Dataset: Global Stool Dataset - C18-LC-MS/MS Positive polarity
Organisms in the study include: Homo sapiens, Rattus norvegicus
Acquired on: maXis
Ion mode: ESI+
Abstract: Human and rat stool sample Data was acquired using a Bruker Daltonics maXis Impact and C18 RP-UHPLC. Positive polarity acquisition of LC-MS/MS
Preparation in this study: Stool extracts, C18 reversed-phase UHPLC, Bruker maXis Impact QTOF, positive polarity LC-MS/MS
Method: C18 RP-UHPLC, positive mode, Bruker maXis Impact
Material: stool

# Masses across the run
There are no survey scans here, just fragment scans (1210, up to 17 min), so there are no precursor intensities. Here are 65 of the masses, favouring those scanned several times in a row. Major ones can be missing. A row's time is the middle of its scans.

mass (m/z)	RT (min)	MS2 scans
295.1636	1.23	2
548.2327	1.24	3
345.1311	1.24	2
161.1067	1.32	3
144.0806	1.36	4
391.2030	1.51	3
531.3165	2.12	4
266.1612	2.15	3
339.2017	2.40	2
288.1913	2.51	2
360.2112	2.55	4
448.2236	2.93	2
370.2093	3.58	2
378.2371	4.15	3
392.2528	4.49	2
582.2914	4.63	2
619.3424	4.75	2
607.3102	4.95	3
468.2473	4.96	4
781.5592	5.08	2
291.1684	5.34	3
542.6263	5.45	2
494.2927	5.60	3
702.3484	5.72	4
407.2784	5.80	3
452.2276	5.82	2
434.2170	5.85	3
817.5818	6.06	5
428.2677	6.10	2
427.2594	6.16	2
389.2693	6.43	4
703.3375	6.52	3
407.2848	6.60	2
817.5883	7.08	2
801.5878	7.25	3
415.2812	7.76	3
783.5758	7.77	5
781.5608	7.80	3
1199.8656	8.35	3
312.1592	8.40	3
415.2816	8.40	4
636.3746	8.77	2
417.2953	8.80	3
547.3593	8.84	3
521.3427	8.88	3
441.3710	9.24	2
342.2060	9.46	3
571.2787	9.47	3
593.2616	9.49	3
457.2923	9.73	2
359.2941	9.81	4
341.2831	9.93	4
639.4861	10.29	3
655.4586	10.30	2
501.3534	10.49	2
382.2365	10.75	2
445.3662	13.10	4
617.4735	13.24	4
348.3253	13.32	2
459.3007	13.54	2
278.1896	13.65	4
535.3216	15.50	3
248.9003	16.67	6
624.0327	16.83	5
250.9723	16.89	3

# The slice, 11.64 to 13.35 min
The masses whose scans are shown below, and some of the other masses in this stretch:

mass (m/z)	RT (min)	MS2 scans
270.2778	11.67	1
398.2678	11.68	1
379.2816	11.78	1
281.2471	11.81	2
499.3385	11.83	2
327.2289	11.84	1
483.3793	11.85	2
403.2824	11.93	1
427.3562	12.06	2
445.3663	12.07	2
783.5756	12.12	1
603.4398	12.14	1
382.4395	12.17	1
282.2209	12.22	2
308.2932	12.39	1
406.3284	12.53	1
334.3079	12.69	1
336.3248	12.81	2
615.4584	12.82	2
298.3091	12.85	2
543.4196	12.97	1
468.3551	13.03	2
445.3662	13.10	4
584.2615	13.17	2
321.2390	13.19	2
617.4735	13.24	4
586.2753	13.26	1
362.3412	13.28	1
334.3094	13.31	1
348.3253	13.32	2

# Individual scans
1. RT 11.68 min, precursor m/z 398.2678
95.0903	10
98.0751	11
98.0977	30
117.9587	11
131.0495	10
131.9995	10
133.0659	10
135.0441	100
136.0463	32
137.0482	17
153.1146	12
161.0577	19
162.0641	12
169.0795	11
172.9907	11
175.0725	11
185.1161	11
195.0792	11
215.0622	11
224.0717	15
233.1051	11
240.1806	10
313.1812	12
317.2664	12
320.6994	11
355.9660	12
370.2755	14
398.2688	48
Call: Ion formula probably C25H36NO3+.
Structure candidates for C25H35NO3 [M+H]+, most likely first: O=C(C=CCCCCCCCCC=Cc1ccc2c(c1)OCO2)N1CCCCC1 0.15; none of these 0.85
Peak assignments: 98.0977 C6H12N+; 131.0495 C9H7O+; 133.0659 C9H9O+; 135.0441 C8H7O2+; 161.0577 C10H9O2+; 185.1161 C10H17O3+; 195.0792 C14H11O+; 370.2755 C24H36NO2+ (CO lost); 398.2688 precursor

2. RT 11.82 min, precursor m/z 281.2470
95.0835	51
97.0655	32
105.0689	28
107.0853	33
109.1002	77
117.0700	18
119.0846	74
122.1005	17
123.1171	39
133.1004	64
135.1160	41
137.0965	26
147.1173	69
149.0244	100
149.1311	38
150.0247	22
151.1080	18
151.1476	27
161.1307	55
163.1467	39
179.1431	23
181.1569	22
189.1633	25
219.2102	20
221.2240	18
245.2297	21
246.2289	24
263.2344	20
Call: Ion formula C18H33O2+; adduct and structure open.
Peak assignments: 95.0835 C7H11+; 97.0655 C6H9O+; 105.0689 C8H9+; 107.0853 C8H11+; 109.1002 C8H13+; 117.0700 C9H9+; 119.0846 C9H11+; 123.1171 C9H15+; 133.1004 C10H13+; 135.1160 C10H15+; 137.0965 C9H13O+; 147.1173 C11H15+; 149.1311 C11H17+; 151.1476 C11H19+; 163.1467 C12H19+; 179.1431 C12H19O+; 181.1569 C12H21O+; 219.2102 C16H27+ (C2H6O2 lost); 221.2240 C16H29+ (C2H4O2 lost); 263.2344 C18H31O+ (H2O lost)

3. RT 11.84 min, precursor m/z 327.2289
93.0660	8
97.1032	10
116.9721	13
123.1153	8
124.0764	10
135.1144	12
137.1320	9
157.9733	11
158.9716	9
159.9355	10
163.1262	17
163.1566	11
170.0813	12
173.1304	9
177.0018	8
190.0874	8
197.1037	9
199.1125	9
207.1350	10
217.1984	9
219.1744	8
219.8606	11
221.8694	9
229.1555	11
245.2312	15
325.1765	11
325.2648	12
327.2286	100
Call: Ion formula probably C20H32NaO2+. This scan alone may not settle the call.

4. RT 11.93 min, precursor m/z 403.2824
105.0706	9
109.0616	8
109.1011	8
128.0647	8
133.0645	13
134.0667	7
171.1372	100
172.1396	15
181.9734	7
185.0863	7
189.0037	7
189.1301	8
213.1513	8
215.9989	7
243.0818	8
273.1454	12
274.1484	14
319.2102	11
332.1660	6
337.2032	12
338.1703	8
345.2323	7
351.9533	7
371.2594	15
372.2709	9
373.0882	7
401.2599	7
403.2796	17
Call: Ion formula probably C25H39O4+. This scan alone may not settle the call.
Peak assignments: 105.0706 C8H9+; 109.1011 C8H13+; 133.0645 C9H9O+; 171.1372 C10H19O2+; 273.1454 C17H21O3+; 371.2594 C24H35O3+ (CH4O lost); 403.2796 precursor

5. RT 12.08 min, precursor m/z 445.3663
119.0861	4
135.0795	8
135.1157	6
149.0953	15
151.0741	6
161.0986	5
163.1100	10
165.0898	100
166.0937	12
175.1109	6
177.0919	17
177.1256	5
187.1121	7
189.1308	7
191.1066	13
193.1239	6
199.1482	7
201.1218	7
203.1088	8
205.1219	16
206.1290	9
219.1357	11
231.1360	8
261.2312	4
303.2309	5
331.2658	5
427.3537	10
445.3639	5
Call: Ion formula C29H49O3+; adduct and structure open. Class: Prenol lipids.
Peak assignments: 119.0861 C9H11+; 135.0795 C9H11O+; 135.1157 C10H15+; 149.0953 C10H13O+; 151.0741 C9H11O2+; 163.1100 C11H15O+; 165.0898 C10H13O2+; 175.1109 C12H15O+; 177.0919 C11H13O2+; 177.1256 C12H17O+; 187.1121 C13H15O+; 191.1066 C12H15O2+; 193.1239 C12H17O2+; 199.1482 C15H19+; 205.1219 C13H17O2+; 219.1357 C14H19O2+; 231.1360 C15H19O2+; 303.2309 C20H31O2+; 427.3537 C29H47O2+ (H2O lost); 445.3639 precursor

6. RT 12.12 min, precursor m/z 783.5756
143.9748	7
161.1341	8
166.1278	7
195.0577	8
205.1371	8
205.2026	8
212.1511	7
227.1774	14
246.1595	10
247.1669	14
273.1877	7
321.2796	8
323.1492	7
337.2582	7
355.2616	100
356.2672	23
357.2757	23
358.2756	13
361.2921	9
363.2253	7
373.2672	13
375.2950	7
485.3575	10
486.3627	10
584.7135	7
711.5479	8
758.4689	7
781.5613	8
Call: Ion formula probably C48H79O8+. This scan alone may not settle the call.
Structure candidates for C48H78O8 [M+H]+, most likely first: CC(CCC(=O)OC1CCC2(C)C(C1)CC(O)C1C2CC(O)C2(C)C(C(C)CCC(=O)O)CCC12)C1CCC2C3CCC4CC(O)CCC4(C)C3CC(O)C12C 0.22; CC(CCC(=O)OC1CCC2(C)C(C1)CC(O)C1C2CC(O)C2(C)C(C(C)CCC(=O)O)CCC12)C1CCC2C3C(O)CC4CC(O)CCC4(C)C3CCC12C 0.03; CC(CCC(=O)O)C1CCC2C3C(O)CC4CC(OC(=O)CCC(C)C5CCC6C7C(O)CC8CC(O)CCC8(C)C7CC(O)C56C)CCC4(C)C3CCC12C 0.03; none of these 0.72
Peak assignments: 227.1774 C17H23+; 247.1669 C16H23O2+; 321.2796 C21H37O2+; 323.1492 C17H23O6+; 337.2582 C17H37O6+; 355.2616 C24H35O2+; 357.2757 C24H37O2+; 361.2921 C20H41O5+; 485.3575 C31H49O4+; 711.5479 C45H75O6+ (C3H4O2 lost)

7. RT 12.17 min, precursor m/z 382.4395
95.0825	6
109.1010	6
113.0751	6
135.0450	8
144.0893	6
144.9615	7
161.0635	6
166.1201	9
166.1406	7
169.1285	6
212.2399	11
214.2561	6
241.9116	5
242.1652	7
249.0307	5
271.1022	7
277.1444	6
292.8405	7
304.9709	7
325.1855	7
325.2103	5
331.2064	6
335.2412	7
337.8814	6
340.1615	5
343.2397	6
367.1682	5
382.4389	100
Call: Ion formula probably C26H56N+. This scan alone may not settle the call.

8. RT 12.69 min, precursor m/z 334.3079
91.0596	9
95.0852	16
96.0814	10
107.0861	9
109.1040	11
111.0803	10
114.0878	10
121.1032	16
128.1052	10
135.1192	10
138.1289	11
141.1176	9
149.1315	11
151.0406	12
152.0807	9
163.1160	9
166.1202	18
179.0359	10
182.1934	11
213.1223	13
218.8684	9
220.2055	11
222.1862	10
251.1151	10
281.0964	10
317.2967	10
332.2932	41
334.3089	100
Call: Ion formula probably C22H40NO+. This scan alone may not settle the call.

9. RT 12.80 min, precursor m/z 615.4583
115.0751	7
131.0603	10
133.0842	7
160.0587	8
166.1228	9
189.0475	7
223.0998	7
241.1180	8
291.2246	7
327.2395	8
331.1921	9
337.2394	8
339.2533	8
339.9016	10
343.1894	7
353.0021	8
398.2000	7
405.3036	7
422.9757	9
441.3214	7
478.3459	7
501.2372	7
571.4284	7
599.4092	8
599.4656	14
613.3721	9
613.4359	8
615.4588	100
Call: Ion formula probably C36H64NaO6+. The call may need more than this one scan.

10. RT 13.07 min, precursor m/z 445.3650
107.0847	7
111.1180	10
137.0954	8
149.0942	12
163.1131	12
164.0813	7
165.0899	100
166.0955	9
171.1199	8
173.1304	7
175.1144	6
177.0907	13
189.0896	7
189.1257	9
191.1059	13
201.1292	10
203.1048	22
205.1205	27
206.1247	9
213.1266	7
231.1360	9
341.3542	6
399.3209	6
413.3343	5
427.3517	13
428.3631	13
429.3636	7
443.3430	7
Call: Ion formula C29H49O3+; adduct and structure open. Class: Prenol lipids.
Structure candidates for C29H48O3 [M+H]+, most likely first: Cc1c(C)c2c(c(C)c1O)CC(=O)C(C)(CCCC(C)CCCC(C)CCCC(C)C)O2 0.07; Cc1c(C)c2c(c(C)c1O)CCC(C)(CCCC(C)CCCC(C)CCCC(C)C=O)O2 (in silico) 0.05; none of these 0.88
Peak assignments: 107.0847 C8H11+; 111.1180 C8H15+; 137.0954 C9H13O+; 149.0942 C10H13O+; 165.0899 C10H13O2+; 173.1304 C13H17+; 177.0907 C11H13O2+; 189.0896 C12H13O2+; 189.1257 C13H17O+; 191.1059 C12H15O2+; 203.1048 C13H15O2+; 205.1205 C13H17O2+; 213.1266 C15H17O+; 231.1360 C15H19O2+; 399.3209 C27H43O2+ (C2H6O lost); 427.3517 C29H47O2+ (H2O lost)

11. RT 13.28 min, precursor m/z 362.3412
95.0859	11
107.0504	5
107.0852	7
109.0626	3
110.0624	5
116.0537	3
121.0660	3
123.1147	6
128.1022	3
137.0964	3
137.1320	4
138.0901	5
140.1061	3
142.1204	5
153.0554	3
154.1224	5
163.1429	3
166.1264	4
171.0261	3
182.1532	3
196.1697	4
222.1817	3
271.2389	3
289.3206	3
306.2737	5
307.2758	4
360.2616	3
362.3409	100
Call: Ion formula probably C24H44NO+.

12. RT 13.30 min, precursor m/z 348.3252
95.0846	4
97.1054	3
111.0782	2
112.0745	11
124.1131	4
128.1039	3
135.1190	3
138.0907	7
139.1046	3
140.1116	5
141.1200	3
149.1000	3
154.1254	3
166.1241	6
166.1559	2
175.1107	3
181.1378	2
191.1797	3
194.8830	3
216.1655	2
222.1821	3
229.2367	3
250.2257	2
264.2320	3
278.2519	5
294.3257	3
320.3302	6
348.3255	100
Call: Ion formula probably C23H42NO+.

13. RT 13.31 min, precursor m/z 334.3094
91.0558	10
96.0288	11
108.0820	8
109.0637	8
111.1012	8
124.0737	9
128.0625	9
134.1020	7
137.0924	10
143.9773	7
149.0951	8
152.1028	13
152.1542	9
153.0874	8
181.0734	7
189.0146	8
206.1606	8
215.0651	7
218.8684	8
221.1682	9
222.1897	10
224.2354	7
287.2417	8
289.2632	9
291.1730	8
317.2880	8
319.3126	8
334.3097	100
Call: Ion formula probably C22H40NO+. This scan alone may not settle the call.

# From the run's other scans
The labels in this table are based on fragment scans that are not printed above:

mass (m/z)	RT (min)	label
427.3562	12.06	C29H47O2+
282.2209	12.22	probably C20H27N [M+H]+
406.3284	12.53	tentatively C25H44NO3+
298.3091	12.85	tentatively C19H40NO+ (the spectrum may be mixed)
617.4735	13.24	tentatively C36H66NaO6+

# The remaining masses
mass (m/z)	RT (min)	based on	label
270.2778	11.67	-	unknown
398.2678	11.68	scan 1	tentatively C25H36NO3+
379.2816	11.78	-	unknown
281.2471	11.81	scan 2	C18H33O2+
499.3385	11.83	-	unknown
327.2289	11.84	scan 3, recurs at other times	tentatively C20H32NaO2+ (perhaps background, or a peak's tail)
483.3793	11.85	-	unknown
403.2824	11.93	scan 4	tentatively C25H39O4+
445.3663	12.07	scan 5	C29H49O3+
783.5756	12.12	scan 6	tentatively C48H79O8+
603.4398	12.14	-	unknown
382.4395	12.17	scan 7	tentatively C26H56N+
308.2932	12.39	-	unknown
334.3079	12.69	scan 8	tentatively C22H40NO+
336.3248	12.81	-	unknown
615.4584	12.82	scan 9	tentatively C36H64NaO6+
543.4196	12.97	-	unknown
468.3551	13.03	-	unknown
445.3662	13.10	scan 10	C29H49O3+
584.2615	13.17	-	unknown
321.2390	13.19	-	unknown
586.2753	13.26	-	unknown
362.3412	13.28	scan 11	tentatively C24H44NO+
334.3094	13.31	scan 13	tentatively C22H40NO+
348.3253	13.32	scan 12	tentatively C23H42NO+